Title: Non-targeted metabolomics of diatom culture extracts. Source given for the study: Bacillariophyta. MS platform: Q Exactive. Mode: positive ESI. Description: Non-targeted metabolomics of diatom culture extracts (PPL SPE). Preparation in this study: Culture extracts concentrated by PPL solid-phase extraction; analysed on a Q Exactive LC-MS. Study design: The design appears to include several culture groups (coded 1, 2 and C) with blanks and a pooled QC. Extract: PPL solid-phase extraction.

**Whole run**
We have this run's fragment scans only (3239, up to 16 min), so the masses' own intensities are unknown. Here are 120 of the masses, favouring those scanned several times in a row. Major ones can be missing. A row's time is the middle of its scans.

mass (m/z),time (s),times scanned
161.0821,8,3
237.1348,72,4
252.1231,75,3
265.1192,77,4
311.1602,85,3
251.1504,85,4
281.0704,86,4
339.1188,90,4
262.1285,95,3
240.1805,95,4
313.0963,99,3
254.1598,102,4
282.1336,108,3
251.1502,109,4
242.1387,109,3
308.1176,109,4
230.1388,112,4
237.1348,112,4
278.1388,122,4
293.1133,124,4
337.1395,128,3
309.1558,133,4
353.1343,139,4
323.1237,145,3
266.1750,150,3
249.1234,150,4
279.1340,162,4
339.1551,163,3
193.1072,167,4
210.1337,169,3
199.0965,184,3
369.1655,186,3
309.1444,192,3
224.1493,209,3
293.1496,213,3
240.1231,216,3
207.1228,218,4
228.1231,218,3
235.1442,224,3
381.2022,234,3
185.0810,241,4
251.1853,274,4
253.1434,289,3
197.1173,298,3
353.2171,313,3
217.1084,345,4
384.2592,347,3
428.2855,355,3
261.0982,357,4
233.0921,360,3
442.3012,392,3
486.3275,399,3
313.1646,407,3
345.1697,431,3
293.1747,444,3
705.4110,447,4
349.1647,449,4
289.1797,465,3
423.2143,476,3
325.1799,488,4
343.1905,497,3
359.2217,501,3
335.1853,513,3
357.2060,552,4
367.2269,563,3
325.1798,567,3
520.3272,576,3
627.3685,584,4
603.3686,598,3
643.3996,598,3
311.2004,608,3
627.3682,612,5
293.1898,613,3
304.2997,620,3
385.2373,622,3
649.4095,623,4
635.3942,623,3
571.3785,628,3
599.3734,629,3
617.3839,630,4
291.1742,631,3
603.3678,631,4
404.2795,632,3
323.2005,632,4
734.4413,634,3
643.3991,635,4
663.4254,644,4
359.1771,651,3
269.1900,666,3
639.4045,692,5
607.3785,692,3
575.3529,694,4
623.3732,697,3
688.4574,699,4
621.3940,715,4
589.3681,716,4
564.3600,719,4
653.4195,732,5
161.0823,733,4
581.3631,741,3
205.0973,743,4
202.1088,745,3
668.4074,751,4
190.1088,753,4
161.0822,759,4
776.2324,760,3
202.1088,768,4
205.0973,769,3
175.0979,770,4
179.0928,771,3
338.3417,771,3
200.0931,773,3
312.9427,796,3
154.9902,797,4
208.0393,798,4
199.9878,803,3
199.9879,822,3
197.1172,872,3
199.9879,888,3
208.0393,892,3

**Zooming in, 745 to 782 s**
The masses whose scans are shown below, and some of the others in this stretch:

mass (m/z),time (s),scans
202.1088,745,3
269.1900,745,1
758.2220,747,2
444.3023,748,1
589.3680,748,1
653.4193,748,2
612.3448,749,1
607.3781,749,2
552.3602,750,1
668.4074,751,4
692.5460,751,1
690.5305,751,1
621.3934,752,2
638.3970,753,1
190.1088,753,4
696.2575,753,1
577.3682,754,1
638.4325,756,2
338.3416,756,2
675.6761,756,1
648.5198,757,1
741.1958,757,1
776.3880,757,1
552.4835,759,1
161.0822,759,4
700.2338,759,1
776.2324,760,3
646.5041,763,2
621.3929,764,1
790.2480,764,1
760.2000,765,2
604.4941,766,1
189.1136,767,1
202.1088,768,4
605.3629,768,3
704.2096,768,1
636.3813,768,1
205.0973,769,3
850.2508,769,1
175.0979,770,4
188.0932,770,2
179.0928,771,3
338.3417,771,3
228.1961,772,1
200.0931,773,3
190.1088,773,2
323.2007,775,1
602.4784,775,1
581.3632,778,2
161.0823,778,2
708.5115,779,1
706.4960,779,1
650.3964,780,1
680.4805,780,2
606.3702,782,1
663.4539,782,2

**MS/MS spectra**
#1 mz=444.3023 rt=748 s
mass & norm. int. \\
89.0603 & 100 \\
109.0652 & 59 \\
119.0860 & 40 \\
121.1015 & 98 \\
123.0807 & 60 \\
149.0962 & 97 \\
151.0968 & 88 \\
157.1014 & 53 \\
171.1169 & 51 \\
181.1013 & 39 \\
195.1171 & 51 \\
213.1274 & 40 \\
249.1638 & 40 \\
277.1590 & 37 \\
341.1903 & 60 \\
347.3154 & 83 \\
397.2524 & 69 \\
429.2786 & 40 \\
By mass alone: 171.1169 C13H15+, 157.1014 C12H13+, 151.0968 C6H15O4+, 119.0860 C9H11+, 109.0652 C7H9O+.

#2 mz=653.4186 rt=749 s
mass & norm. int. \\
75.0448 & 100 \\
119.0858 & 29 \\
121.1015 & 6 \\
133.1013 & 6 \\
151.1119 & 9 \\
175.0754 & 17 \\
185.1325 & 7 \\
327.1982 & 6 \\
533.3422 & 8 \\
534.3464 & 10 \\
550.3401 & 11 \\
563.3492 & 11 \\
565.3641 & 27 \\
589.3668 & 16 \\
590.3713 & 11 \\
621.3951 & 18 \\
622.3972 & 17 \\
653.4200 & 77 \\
By mass alone: 151.1119 C10H15O+, 119.0858 C9H11+.

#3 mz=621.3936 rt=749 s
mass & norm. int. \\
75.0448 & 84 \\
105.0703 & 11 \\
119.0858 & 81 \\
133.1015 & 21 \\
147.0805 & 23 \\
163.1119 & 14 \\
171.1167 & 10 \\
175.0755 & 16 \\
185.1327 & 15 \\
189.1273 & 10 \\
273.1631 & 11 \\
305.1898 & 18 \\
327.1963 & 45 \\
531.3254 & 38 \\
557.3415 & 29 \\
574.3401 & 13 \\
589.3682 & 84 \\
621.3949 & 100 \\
Neutral losses: CH4O to 589.3682. By mass alone: 171.1167 C13H15+, 163.1119 C11H15O+, 119.0858 C9H11+, 105.0703 C8H9+.

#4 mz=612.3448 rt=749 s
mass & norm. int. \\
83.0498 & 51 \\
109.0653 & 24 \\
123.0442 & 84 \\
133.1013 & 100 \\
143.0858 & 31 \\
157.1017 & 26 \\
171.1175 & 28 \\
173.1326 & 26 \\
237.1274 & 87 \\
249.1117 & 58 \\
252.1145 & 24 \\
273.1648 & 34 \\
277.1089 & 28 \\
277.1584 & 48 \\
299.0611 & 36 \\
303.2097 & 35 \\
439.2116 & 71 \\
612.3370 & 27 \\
By mass alone: 173.1326 C13H17+, 143.0858 C11H11+, 123.0442 C7H7O2+, 109.0653 C7H9O+.

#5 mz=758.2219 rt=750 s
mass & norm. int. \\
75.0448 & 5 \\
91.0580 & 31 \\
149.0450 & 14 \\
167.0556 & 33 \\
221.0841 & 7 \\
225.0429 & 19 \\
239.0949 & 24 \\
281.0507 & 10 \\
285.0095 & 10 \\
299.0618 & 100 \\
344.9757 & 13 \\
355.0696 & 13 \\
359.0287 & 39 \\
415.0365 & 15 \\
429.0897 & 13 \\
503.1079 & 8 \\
Likely siloxane background ion.

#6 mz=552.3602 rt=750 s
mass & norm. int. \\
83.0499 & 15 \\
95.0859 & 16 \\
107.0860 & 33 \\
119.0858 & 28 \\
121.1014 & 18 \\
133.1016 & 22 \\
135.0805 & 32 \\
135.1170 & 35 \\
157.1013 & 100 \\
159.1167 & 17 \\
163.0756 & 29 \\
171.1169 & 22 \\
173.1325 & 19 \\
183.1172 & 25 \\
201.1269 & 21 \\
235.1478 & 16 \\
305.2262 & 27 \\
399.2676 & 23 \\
By mass alone: 173.1325 C13H17+, 171.1169 C13H15+, 159.1167 C12H15+, 157.1013 C12H13+, 135.1170 C10H15+, 119.0858 C9H11+, 107.0860 C8H11+, 95.0859 C7H11+.

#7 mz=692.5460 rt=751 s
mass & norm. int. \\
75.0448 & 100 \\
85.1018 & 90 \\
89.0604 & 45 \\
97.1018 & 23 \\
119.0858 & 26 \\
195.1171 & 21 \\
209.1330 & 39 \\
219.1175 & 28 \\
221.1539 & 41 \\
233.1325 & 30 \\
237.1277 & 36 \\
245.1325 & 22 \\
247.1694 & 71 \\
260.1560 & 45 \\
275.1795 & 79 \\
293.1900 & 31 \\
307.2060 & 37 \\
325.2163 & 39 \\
By mass alone: 119.0858 C9H11+.

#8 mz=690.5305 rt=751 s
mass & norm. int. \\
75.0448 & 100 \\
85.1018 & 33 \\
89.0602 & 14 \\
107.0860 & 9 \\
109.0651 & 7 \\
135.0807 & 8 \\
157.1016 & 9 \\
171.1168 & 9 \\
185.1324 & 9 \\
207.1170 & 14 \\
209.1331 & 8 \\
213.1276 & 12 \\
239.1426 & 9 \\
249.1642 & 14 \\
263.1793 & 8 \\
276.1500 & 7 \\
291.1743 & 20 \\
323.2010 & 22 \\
By mass alone: 171.1168 C13H15+, 157.1016 C12H13+, 109.0651 C7H9O+, 107.0860 C8H11+.

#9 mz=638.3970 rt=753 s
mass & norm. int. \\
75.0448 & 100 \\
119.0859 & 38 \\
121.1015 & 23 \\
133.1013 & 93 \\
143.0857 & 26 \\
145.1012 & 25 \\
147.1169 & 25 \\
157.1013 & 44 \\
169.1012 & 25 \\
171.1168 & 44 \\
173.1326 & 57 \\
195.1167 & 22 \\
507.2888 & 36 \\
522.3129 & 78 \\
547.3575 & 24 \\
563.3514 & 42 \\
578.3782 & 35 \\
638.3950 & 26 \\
By mass alone: 173.1326 C13H17+, 171.1168 C13H15+, 169.1012 C13H13+, 157.1013 C12H13+, 147.1169 C11H15+, 143.0857 C11H11+, 119.0859 C9H11+.

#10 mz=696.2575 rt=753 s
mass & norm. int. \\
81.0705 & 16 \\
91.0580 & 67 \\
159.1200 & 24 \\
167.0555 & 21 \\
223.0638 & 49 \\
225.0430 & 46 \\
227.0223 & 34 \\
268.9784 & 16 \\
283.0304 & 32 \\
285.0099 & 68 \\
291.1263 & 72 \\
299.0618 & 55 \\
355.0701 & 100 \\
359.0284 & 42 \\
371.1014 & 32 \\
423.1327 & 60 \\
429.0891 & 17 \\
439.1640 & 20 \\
Likely siloxane background ion.

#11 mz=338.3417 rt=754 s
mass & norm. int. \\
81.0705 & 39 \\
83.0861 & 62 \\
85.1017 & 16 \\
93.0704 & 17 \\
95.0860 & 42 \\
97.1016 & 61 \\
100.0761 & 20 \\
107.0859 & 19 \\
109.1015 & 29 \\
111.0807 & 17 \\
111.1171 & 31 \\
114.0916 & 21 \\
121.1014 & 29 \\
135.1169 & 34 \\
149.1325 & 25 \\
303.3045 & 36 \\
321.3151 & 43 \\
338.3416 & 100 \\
The ion is C22H44NO+. Class: Fatty Acyls. Possibly formed in the source.
Fragment ions: 338.3416 C22H44NO+ precursor; 321.3151 C22H41O+ (loss of NH3); 303.3045 C22H39+ (loss of H2O + NH3); 149.1325 C11H17+; 135.1169 C10H15+; 114.0916 C6H12NO+; 111.1171 C8H15+; 111.0807 C7H11O+; 109.1015 C8H13+; 107.0859 C8H11+; 100.0761 C5H10NO+; 97.1016 C7H13+; 95.0860 C7H11+; 93.0704 C7H9+; 85.1017 C6H13+; 83.0861 C6H11+; 81.0705 C6H9+

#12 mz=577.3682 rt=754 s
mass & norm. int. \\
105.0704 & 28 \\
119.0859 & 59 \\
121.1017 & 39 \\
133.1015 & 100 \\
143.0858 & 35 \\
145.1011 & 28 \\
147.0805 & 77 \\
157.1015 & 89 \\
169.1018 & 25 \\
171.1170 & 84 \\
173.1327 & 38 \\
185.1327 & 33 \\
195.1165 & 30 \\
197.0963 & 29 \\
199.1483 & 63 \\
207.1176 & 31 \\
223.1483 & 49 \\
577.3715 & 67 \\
By mass alone: 173.1327 C13H17+, 171.1170 C13H15+, 157.1015 C12H13+, 143.0858 C11H11+, 119.0859 C9H11+.

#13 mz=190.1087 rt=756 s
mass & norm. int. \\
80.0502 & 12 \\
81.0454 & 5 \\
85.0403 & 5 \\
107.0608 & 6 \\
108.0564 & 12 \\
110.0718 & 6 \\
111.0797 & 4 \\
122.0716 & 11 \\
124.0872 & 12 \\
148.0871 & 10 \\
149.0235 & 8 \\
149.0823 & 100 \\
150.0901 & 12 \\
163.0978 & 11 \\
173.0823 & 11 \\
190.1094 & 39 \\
The ion is C9H12N5+.
Fragment ions: 190.1094 C9H12N5+ precursor; 173.0823 C9H9N4+ (loss of NH3); 163.0978 C8H11N4+ (loss of HCN); 150.0901 C7H10N4+•; 149.0823 C7H9N4+ (loss of C2H3N); 148.0871 C8H10N3+ (loss of CH2N2); 124.0872 C6H10N3+ (loss of C3H2N2); 122.0716 C6H8N3+ (loss of C3H4N2); 110.0718 C5H8N3+ (loss of C4H4N2); 108.0564 C5H6N3+ (loss of C4H6N2); 107.0608 C6H7N2+ (loss of C3H5N3); 81.0454 C4H5N2+; 80.0502 C5H6N+

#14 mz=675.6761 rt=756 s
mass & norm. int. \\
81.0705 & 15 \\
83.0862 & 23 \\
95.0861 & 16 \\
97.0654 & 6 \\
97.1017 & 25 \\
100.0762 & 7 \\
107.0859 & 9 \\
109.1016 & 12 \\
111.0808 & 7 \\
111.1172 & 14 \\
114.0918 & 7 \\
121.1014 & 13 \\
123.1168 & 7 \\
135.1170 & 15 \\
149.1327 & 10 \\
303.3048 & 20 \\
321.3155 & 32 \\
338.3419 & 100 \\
The ion is C44H87N2O2+.
Fragment ions: 338.3419 C22H44NO+; 321.3155 C22H41O+; 303.3048 C22H39+; 149.1327 C11H17+; 135.1170 C10H15+; 123.1168 C9H15+; 114.0918 C6H12NO+; 111.1172 C8H15+; 111.0808 C7H11O+; 109.1016 C8H13+; 107.0859 C8H11+; 100.0762 C5H10NO+; 97.1017 C7H13+; 97.0654 C6H9O+; 95.0861 C7H11+; 83.0862 C6H11+; 81.0705 C6H9+

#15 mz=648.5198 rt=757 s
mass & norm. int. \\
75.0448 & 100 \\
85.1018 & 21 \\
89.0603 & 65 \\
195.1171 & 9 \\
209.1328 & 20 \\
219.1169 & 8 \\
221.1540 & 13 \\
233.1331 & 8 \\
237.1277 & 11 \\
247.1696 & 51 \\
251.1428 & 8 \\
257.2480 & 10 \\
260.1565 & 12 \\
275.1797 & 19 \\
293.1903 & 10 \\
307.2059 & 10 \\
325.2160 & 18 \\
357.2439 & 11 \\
Ion formula probably C39H70NO6+.
Fragment ions: 325.2160 C22H29O2+; 307.2059 C22H27O+; 293.1903 C21H25O+; 275.1797 C21H23+; 260.1565 C20H20+•; 257.2480 C16H33O2+; 251.1428 C18H19O+; 247.1696 C16H23O2+; 237.1277 C17H17O+; 233.1331 C18H17+; 221.1540 C14H21O2+; 219.1169 C17H15+; 209.1328 C16H17+; 195.1171 C15H15+; 85.1018 C6H13+; 75.0448 C3H7O2+

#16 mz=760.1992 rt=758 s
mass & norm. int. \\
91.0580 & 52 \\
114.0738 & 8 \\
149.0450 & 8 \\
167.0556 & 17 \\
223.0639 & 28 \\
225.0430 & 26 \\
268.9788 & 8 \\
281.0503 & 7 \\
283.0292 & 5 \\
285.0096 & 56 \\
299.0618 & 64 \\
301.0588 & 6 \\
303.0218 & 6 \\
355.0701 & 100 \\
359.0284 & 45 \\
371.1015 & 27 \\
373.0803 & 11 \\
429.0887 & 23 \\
Likely siloxane background ion.

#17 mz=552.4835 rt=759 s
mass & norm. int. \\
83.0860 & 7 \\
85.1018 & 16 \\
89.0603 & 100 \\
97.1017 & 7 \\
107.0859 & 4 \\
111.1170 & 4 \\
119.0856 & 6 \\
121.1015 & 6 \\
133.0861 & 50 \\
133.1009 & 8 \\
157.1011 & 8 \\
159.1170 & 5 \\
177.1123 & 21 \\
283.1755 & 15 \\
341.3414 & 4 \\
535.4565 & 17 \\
[M+NH4]+ of C30H62O7; a weak lead is CCCCCCCCCCCCCCCCCCOCCOCCOCCOCCOCCOCCO or something close to it.
Fragment ions: 535.4565 C30H63O7+ (loss of NH3); 283.1755 C12H27O7+; 159.1170 C12H15+; 157.1011 C12H13+; 119.0856 C9H11+; 111.1170 C8H15+; 107.0859 C8H11+; 97.1017 C7H13+; 85.1018 C6H13+; 83.0860 C6H11+

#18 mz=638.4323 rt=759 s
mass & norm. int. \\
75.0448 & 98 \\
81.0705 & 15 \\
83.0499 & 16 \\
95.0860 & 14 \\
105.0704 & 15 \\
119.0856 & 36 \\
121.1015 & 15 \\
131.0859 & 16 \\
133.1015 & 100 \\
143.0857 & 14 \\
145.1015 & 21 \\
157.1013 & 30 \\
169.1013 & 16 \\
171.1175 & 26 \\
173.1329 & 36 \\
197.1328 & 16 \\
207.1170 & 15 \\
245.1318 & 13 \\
By mass alone: 173.1329 C13H17+, 169.1013 C13H13+, 157.1013 C12H13+, 143.0857 C11H11+, 131.0859 C10H11+, 119.0856 C9H11+, 105.0704 C8H9+, 95.0860 C7H11+.

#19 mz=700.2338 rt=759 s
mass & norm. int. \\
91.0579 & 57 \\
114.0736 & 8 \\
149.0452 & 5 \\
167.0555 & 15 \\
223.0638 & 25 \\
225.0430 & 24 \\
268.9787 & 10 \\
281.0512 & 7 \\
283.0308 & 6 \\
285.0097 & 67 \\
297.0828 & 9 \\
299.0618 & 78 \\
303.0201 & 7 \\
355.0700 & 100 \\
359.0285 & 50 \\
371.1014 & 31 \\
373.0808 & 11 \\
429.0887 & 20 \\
Likely siloxane background ion.

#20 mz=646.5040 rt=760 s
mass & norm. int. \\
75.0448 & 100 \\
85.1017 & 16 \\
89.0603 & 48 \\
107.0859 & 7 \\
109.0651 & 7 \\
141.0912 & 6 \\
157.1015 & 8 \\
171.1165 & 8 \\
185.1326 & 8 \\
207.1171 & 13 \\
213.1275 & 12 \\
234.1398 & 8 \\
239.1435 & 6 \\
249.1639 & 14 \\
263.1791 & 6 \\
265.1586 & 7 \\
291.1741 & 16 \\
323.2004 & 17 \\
Likely formula C39H64O6 ([M+NH4]+, ion C39H68NO6+).
Fragment ions: 323.2004 C22H27O2+; 291.1741 C21H23O+; 265.1586 C19H21O+; 263.1791 C20H23+; 249.1639 C19H21+; 239.1435 C17H19O+; 213.1275 C15H17O+; 207.1171 C16H15+; 185.1326 C14H17+; 171.1165 C13H15+; 157.1015 C12H13+; 141.0912 C8H13O2+; 109.0651 C7H9O+; 107.0859 C8H11+; 85.1017 C6H13+; 75.0448 C3H7O2+

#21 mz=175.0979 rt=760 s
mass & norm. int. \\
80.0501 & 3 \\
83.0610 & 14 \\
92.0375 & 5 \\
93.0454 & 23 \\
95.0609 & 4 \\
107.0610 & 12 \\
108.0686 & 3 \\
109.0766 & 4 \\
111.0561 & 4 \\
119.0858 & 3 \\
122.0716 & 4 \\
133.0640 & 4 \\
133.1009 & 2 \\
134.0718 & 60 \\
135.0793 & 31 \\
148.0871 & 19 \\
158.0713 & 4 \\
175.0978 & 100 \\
The ion is C9H11N4+.
Fragment ions: 175.0978 C9H11N4+ precursor; 158.0713 C9H8N3+ (loss of NH3); 148.0871 C8H10N3+ (loss of HCN); 134.0718 C7H8N3+ (loss of C2H3N); 122.0716 C6H8N3+ (loss of C3H3N); 109.0766 C6H9N2+ (loss of C3H2N2); 107.0610 C6H7N2+ (loss of C3H4N2); 95.0609 C5H7N2+ (loss of C4H4N2); 93.0454 C5H5N2+ (loss of C4H6N2); 83.0610 C4H7N2+ (loss of C5H4N2); 80.0501 C5H6N+ (loss of C4H5N3)

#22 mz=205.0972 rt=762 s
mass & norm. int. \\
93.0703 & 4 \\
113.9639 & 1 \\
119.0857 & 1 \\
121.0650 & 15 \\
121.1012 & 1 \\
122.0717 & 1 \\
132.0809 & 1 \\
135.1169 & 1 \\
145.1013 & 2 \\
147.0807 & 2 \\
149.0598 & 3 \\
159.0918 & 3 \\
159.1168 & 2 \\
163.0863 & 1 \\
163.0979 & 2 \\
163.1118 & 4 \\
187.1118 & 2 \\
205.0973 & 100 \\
The ion is C11H13N2O2+.
Fragment ions: 205.0973 C11H13N2O2+ precursor; 163.0863 C9H11N2O+ (loss of C2H2O); 159.0918 C10H11N2+ (loss of CH2O2); 149.0598 C9H9O2+ (loss of C2H4N2); 147.0807 C10H11O+ (loss of CH2N2O); 132.0809 C9H10N+ (loss of C2H3NO2); 121.0650 C8H9O+ (loss of C3H4N2O); 119.0857 C9H11+ (loss of C2H2N2O2); 93.0703 C7H9+

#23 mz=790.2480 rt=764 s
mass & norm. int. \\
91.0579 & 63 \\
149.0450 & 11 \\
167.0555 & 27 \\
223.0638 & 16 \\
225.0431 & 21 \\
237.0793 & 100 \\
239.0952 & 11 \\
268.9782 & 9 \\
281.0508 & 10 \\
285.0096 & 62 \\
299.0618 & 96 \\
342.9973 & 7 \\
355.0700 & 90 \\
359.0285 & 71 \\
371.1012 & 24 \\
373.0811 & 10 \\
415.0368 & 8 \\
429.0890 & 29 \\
Likely siloxane background ion.

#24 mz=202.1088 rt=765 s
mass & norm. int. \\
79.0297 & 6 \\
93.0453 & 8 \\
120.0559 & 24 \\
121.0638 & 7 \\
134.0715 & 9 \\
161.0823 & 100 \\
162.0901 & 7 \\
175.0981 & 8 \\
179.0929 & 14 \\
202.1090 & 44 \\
The ion is C10H12N5+.
Fragment ions: 202.1090 C10H12N5+ precursor; 175.0981 C9H11N4+ (loss of HCN); 161.0823 C8H9N4+ (loss of C2H3N); 134.0715 C7H8N3+ (loss of C3H4N2); 120.0559 C6H6N3+ (loss of C4H6N2); 93.0453 C5H5N2+; 79.0297 C4H3N2+

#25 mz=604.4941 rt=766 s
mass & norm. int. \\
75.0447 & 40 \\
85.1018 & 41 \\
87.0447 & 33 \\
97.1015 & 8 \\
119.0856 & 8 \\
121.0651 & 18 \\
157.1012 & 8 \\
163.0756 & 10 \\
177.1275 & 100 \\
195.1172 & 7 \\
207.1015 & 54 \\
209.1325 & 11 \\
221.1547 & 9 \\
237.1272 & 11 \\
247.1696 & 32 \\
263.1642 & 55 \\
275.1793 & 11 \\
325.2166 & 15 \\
Ranked ion formulas (unconfirmed): C37H66NO5+, score 0.55. Top candidate: [M+NH4]+ of C37H62O5. Under C37H66NO5+: fragments: 325.2166 C22H29O2+, 275.1793 C21H23+, 263.1642 C16H23O3+, 247.1696 C16H23O2+, 237.1272 C17H17O+, 209.1325 C16H17+, 207.1015 C12H15O3+, 195.1172 C15H15+, 177.1275 C12H17O+, 163.0756 C10H11O2+, 157.1012 C12H13+, 121.0651 C8H9O+, 119.0856 C9H11+, 97.1015 C7H13+, 87.0447 C4H7O2+, 85.1018 C6H13+, 75.0447 C3H7O2+.

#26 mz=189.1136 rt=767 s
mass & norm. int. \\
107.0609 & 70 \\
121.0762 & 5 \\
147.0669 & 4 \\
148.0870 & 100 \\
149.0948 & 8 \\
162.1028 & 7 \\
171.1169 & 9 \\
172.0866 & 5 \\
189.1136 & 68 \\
The ion is C10H13N4+.
Fragment ions: 189.1136 C10H13N4+ precursor; 172.0866 C10H10N3+ (loss of NH3); 162.1028 C9H12N3+ (loss of HCN); 148.0870 C8H10N3+ (loss of C2H3N); 147.0669 C7H7N4+ (loss of C3H6); 121.0762 C7H9N2+ (loss of C3H4N2); 107.0609 C6H7N2+ (loss of C4H6N2)

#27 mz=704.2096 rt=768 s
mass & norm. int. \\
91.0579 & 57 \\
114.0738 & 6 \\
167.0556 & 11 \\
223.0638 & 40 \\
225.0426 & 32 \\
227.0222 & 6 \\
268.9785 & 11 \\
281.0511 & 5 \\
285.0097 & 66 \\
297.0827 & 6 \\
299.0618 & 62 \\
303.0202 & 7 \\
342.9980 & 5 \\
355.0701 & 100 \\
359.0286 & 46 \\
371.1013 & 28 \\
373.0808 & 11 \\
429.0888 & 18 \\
Likely siloxane background ion.

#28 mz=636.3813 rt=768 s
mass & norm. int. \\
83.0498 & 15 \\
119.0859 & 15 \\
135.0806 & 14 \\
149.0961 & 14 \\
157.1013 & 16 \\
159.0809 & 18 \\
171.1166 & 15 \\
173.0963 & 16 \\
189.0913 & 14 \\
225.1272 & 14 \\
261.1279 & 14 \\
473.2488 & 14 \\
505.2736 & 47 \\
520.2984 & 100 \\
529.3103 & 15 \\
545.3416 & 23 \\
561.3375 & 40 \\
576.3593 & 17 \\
Neutral losses: C2H4O2 to 576.3593. By mass alone: 171.1166 C13H15+, 157.1013 C12H13+, 119.0859 C9H11+. Ranked ion formulas (unconfirmed): C38H55NO5P+, score 0.11.

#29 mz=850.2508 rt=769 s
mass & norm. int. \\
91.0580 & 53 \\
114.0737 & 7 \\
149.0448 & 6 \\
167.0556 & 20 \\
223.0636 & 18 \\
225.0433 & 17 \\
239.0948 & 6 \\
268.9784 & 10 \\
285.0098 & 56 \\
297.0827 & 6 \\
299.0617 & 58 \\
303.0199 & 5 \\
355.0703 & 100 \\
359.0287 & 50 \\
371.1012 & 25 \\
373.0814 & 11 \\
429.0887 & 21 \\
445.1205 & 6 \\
Likely siloxane background ion.

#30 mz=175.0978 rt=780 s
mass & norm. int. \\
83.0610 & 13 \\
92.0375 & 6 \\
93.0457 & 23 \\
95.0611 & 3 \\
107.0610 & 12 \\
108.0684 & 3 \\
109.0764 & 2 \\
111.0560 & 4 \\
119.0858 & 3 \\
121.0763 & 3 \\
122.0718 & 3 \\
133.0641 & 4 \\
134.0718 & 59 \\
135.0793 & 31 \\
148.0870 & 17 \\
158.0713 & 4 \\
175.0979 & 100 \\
The ion is C9H11N4+.
Fragment ions: 175.0979 C9H11N4+ precursor; 158.0713 C9H8N3+ (loss of NH3); 148.0870 C8H10N3+ (loss of HCN); 134.0718 C7H8N3+ (loss of C2H3N); 122.0718 C6H8N3+ (loss of C3H3N); 121.0763 C7H9N2+ (loss of C2H2N2); 109.0764 C6H9N2+ (loss of C3H2N2); 107.0610 C6H7N2+ (loss of C3H4N2); 95.0611 C5H7N2+ (loss of C4H4N2); 93.0457 C5H5N2+ (loss of C4H6N2); 83.0610 C4H7N2+ (loss of C5H4N2)

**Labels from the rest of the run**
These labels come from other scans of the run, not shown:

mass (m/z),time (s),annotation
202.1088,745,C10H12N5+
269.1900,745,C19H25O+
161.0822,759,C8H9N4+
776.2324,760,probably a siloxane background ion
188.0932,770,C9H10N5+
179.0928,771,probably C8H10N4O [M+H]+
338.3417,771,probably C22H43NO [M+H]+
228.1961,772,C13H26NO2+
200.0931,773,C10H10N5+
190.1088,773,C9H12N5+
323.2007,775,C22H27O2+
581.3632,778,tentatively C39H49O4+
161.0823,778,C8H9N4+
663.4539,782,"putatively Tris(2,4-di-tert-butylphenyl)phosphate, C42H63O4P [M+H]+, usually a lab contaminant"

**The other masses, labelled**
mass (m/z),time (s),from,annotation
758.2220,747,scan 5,probably a siloxane background ion
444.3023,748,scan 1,unassigned
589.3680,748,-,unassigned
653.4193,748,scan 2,unassigned
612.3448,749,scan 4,unassigned
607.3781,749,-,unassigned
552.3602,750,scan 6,unassigned
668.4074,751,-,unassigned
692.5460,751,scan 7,unassigned
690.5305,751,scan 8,unassigned
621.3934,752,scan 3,unassigned
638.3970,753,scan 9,unassigned
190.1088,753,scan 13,C9H12N5+
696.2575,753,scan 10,probably a siloxane background ion
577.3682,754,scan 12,unassigned
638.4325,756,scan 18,unassigned
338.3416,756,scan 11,C22H44NO+
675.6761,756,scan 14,C44H87N2O2+
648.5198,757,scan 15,tentatively C39H70NO6+
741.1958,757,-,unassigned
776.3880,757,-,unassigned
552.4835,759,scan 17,"tentatively CCCCCCCCCCCCCCCCCCOCCOCCOCCOCCOCCOCCO or an isomer, C30H62O7 [M+NH4]+, usually a lab contaminant"
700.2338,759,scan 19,probably a siloxane background ion
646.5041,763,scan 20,probably C39H64O6 [M+NH4]+
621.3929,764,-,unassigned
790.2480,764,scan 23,probably a siloxane background ion
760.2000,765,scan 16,probably a siloxane background ion
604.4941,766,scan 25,unassigned
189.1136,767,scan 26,C10H13N4+
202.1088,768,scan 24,C10H12N5+
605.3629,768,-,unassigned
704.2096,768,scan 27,probably a siloxane background ion
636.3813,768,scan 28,unassigned
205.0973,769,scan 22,C11H13N2O2+
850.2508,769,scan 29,probably a siloxane background ion
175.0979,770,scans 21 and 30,C9H11N4+
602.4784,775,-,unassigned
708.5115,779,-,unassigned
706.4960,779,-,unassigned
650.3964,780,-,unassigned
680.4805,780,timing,"probably [M+NH4]+ of the molecule that gives 663.4539 (putatively Tris(2,4-di-tert-butylphenyl)phosphate), usually a lab contaminant"
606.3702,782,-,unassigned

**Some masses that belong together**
- At 782 s, 2 masses probably come from one molecule, putatively Tris(2,4-di-tert-butylphenyl)phosphate (C42H63O4P), usually a lab contaminant: 663.4539 [M+H]+ and 680.4805 [M+NH4]+.